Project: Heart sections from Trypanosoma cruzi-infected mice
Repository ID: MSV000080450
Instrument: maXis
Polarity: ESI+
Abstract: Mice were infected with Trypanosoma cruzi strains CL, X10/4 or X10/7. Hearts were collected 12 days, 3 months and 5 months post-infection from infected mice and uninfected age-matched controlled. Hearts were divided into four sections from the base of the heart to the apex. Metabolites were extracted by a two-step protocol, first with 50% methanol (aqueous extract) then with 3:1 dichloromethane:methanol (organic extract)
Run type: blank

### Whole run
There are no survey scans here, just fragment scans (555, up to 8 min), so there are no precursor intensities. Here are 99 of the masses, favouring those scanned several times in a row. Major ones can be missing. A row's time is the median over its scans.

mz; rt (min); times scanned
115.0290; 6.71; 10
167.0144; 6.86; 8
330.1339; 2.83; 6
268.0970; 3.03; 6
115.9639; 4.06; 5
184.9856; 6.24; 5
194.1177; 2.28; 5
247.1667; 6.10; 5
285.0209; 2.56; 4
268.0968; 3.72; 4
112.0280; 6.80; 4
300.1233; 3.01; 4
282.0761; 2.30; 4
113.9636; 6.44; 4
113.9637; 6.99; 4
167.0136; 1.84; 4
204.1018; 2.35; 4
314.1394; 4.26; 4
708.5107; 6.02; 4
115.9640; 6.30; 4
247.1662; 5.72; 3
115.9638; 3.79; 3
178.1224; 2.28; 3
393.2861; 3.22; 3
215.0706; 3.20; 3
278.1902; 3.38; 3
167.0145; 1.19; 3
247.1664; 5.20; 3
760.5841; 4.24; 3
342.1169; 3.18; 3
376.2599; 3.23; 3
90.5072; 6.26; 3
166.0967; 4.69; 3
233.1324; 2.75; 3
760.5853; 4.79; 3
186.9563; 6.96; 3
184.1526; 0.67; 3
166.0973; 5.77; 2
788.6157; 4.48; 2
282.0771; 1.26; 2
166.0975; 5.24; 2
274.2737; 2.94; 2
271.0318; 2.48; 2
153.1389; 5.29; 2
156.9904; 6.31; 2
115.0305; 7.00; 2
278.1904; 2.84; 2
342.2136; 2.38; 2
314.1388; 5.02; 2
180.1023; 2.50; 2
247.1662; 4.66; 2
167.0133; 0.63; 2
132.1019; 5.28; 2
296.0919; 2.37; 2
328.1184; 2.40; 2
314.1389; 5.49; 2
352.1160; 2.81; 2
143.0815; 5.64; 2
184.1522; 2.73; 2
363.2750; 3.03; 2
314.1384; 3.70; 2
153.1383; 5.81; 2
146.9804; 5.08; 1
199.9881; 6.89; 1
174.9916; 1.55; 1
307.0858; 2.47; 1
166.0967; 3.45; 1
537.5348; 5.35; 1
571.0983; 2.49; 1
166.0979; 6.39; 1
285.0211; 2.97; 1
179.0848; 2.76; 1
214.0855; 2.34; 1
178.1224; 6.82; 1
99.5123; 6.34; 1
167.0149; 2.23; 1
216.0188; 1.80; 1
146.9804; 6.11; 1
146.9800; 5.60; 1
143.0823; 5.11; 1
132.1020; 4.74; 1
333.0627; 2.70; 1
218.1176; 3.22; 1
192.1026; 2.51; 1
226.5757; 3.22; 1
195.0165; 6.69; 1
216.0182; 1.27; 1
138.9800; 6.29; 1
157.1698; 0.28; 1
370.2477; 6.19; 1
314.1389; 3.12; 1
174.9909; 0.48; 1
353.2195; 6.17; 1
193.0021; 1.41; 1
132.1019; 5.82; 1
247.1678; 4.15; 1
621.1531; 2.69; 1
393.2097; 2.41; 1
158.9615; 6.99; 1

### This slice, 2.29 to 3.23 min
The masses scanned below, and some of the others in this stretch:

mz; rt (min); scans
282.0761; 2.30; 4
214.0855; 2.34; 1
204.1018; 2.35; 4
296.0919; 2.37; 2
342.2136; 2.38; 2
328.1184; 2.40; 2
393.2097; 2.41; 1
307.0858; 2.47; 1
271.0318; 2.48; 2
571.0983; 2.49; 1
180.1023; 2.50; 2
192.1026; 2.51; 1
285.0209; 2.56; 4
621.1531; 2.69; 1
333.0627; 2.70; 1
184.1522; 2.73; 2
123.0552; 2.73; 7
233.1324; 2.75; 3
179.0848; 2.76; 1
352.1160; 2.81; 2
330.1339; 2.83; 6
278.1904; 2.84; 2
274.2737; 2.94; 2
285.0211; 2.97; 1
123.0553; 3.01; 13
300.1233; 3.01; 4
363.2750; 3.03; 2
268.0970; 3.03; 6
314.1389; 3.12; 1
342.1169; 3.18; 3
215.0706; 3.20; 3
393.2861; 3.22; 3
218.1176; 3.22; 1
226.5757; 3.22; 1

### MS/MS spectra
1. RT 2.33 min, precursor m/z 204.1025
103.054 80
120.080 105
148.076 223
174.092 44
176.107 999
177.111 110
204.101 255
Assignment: C12H14NO2+; most likely C12H13NO2 as [M+H]+. No structure assigned. Confidence 0.81. Class: Indoles and derivatives.
Annotated peaks: 103.054 C8H7+; 120.080 C8H10N+ (loss of C4H4O2); 148.076 C9H10NO+ (loss of C3H4O); 174.092 C11H12NO+ (loss of CH2O); 176.107 C11H14NO+ (loss of CO); 204.101 C12H14NO2+ (precursor)
Candidates for C12H13NO2 [M+H]+, with the chance of each: 1-ethyl-5-hydroxy-2-methylindole-3-carbaldehyde, CCn1c(C)c(C=O)c2cc(O)ccc21, p=0.37; other, p=0.63

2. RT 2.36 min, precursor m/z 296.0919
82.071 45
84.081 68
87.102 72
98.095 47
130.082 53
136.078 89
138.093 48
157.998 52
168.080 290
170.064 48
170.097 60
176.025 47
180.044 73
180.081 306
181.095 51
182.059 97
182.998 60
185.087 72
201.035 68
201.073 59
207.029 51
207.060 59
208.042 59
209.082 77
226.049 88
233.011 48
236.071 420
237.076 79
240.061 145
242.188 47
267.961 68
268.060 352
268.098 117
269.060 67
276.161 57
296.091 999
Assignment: Tentative composition C17H14NO4+. Confidence 0.61.
Annotated peaks: 168.080 C12H10N+; 180.081 C13H10N+; 182.059 C12H8NO+; 226.049 C13H8NO3+ (loss of C4H6O); 236.071 C15H10NO2+ (loss of C2H4O2); 268.060 C15H10NO4+ (loss of C2H4); 268.098 C16H14NO3+ (loss of CO); 296.091 C17H14NO4+ (precursor)

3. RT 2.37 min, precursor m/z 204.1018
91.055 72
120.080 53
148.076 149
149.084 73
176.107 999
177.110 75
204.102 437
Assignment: C12H14NO2+; most likely C12H13NO2 as [M+H]+. No structure assigned. Confidence 0.80. Class: Indoles and derivatives.
Annotated peaks: 91.055 C7H7+; 120.080 C8H10N+ (loss of C4H4O2); 148.076 C9H10NO+ (loss of C3H4O); 176.107 C11H14NO+ (loss of CO); 204.102 C12H14NO2+ (precursor)
Candidates for C12H13NO2 [M+H]+, with the chance of each: 1-ethyl-5-hydroxy-2-methylindole-3-carbaldehyde, CCn1c(C)c(C=O)c2cc(O)ccc21, p=0.37; other, p=0.63

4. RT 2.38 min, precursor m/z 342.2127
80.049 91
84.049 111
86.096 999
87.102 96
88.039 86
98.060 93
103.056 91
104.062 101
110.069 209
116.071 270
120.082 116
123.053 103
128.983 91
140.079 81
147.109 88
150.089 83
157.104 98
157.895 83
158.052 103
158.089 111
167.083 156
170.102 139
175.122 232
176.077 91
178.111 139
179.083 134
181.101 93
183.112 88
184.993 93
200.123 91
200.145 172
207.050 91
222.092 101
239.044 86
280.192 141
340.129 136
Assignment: Fragments with one fitting formula: 116.071 C5H10NO2+, 88.039 C3H6NO2+, 86.096 C5H12N+. Possible markers: 86.096 (leucine or isoleucine immonium).

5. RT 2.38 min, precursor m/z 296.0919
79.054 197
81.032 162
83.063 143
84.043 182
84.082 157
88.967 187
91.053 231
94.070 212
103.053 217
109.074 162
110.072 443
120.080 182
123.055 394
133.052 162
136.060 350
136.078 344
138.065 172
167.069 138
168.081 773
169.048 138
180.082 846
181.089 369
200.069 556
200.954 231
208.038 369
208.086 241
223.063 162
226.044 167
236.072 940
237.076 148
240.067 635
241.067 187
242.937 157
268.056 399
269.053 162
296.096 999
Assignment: Losses from the precursor: C2H4O2 to 236.072. Fragments with one fitting formula: 84.082 C5H10N+, 79.054 C6H7+. Possible markers: 84.082 (lysine or pipecolate immonium).

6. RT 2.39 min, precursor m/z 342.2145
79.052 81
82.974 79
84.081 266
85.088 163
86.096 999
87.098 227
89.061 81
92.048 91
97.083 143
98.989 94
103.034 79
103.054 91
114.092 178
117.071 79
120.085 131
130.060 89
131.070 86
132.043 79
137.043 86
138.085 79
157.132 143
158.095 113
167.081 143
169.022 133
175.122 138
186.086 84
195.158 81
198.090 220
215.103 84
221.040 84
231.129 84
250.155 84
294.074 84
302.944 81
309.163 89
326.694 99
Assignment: Fragments with one fitting formula: 117.071 C9H9+, 89.061 C4H9O2+, 86.096 C5H12N+, 84.081 C5H10N+. Possible markers: 86.096 (leucine or isoleucine immonium), 84.081 (lysine or pipecolate immonium).

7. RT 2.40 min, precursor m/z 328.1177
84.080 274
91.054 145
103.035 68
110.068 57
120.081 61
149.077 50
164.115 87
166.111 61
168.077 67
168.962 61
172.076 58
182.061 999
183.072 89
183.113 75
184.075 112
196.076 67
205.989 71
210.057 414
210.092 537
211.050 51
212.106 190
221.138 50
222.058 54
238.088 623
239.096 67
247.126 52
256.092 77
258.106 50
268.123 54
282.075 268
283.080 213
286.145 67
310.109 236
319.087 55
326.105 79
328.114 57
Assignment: Losses from the precursor: H2O to 310.109, C2H6O to 282.075, C6H10O4 to 182.061. Fragments with one fitting formula: 84.080 C5H10N+. Possible markers: 84.080 (lysine or pipecolate immonium).

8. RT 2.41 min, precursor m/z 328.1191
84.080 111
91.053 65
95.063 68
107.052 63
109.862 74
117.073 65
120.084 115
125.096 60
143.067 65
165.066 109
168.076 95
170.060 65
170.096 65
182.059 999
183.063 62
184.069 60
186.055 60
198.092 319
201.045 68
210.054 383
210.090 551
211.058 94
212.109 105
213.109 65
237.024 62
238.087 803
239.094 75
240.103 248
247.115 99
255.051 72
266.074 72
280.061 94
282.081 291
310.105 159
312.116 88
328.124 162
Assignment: Losses from the precursor: C6H10O4 to 182.059. Fragments with one fitting formula: 84.080 C5H10N+. Tentative formulas, best first: C13H23NNaO5S+ 0.28.

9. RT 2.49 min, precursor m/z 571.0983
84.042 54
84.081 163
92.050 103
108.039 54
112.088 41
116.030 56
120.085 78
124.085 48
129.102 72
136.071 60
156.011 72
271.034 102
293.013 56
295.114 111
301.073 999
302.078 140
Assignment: Fragments with one fitting formula: 92.050 C6H6N+, 84.081 C5H10N+. Possible markers: 84.081 (lysine or pipecolate immonium).

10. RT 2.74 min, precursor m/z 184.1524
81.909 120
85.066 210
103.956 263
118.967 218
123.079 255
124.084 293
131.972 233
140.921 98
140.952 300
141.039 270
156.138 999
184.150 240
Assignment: Reads as inorganic or metal-containing ion. This scan alone may not settle the call. Confidence 0.76.

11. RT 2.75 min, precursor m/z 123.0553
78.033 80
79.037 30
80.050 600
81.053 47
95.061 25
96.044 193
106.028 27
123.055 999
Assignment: Composition C6H7N2O+; not identified further. Confidence 1.00. Class: Pyridines and derivatives.
Annotated peaks: 78.033 C5H4N+ (loss of CH3NO); 80.050 C5H6N+ (loss of HNCO); 95.061 C5H7N2+ (loss of CO); 96.044 C5H6NO+ (loss of HCN); 106.028 C6H4NO+ (loss of NH3); 123.055 C6H7N2O+ (precursor)

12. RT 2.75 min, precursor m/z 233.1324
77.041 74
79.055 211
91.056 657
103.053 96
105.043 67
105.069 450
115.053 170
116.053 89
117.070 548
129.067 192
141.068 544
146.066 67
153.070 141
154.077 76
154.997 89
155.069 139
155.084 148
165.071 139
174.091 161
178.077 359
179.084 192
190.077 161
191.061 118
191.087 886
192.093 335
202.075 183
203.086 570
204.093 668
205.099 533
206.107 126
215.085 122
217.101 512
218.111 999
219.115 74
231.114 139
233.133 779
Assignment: Composition C18H17+; not identified further. Confidence 1.00.
Annotated peaks: 79.055 C6H7+; 103.053 C8H7+; 105.069 C8H9+; 115.053 C9H7+; 117.070 C9H9+; 153.070 C12H9+ (loss of C6H8); 155.084 C12H11+ (loss of C6H6); 165.071 C13H9+ (loss of C5H8); 179.084 C14H11+ (loss of C4H6); 191.087 C15H11+ (loss of C3H6); 203.086 C16H11+ (loss of C2H6); 205.099 C16H13+ (loss of C2H4); 217.101 C17H13+ (loss of CH4); 233.133 C18H17+ (precursor)

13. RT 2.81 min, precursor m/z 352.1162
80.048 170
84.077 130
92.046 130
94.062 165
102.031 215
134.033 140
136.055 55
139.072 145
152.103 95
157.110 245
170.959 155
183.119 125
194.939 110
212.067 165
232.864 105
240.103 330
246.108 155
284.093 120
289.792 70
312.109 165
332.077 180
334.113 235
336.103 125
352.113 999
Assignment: C18H19NNaO5+; most likely C18H19NO5 as [M+Na]+. No structure assigned. This ion alone may not settle the call. Confidence 0.90.
Annotated peaks: 80.048 C3H7NNa+; 92.046 C4H7NNa+; 94.062 C4H9NNa+; 102.031 C5H5NNa+; 139.072 C6H12NaO2+; 212.067 C11H11NNaO2+; 240.103 C15H14NO2+; 284.093 C16H14NO4+ (loss of C2H5NaO); 352.113 C18H19NNaO5+ (precursor)

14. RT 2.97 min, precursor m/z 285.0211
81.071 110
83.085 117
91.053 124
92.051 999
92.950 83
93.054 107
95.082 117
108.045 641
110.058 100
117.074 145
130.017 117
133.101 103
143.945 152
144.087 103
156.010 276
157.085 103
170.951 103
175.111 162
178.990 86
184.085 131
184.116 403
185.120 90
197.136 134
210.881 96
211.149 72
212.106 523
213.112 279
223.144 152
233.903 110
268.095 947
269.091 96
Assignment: Composition C10H10ClN4O2S+; not identified further. Much of the strong signal is not assigned to this ion.

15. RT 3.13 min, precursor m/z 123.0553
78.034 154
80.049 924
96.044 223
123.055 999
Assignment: [M+H]+ of C6H6N2O: Nicotinamide, NC(=O)c1cccnc1. Confidence 0.90. Class: Pyridines and derivatives.
Annotated peaks: 78.034 C5H4N+ (loss of CH3NO); 80.049 C5H6N+ (loss of HNCO); 96.044 C5H6NO+ (loss of HCN); 123.055 C6H7N2O+ (precursor)
Candidates for C6H6N2O [M+H]+, with the chance of each: Nicotinamide, NC(=O)c1cccnc1, p=0.90; other, p=0.10

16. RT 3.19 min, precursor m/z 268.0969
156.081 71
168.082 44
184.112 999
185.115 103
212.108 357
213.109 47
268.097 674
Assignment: Composition C16H14NO3+; not identified further. Confidence 0.99. Class: Coumarins and derivatives.
Annotated peaks: 156.081 C11H10N+; 168.082 C12H10N+; 184.112 C13H14N+ (loss of C3O3); 212.108 C14H14NO+ (loss of C2O2); 268.097 C16H14NO3+ (precursor)

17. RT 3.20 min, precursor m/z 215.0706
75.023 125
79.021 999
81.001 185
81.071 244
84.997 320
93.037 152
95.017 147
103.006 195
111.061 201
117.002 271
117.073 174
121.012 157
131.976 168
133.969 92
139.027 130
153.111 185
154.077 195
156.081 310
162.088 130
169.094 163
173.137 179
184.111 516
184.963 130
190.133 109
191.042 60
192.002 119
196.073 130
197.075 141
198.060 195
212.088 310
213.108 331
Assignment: Fragments with one fitting formula: 81.071 C6H9+.

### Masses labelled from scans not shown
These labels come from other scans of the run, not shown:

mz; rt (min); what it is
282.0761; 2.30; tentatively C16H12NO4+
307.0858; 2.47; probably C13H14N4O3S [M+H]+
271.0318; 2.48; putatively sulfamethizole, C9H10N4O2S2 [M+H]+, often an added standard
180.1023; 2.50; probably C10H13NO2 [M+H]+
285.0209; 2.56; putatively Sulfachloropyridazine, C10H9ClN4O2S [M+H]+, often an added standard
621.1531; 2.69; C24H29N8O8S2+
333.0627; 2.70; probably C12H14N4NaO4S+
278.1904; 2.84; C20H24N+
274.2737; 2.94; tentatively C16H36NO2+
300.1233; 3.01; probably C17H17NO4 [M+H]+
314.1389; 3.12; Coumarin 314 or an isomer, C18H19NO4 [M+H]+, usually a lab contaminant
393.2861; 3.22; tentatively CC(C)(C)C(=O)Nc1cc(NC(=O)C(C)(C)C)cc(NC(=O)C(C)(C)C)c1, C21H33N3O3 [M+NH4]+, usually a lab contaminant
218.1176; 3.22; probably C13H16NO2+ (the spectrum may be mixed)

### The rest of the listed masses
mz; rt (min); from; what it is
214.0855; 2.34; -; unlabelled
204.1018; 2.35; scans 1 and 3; probably C12H13NO2 [M+H]+
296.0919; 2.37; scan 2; tentatively C17H14NO4+
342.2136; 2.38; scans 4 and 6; unlabelled
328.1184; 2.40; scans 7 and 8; unlabelled
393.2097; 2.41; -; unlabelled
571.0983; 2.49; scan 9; unlabelled
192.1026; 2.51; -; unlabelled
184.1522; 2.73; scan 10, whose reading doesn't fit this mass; unlabelled
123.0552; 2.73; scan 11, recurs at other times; C6H7N2O+ (perhaps background, or a peak's tail)
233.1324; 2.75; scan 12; C18H17+
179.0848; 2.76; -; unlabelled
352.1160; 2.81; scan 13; probably C18H19NO5 [M+Na]+
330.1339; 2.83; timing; probably [M+H]+ of the molecule that gives 352.1160 (C18H19NO5)
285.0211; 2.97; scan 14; probably C10H10ClN4O2S+ (the spectrum may be mixed)
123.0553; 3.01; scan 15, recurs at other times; Nicotinamide, C6H6N2O [M+H]+ (perhaps background, or a peak's tail)
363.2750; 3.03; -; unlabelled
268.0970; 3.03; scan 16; C16H14NO3+
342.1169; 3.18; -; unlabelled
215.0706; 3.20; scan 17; unlabelled
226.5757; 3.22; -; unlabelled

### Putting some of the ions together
- At 2.81 min, 2 masses probably come from one molecule, C18H19NO5: 352.1160 [M+Na]+ and 330.1339 [M+H]+.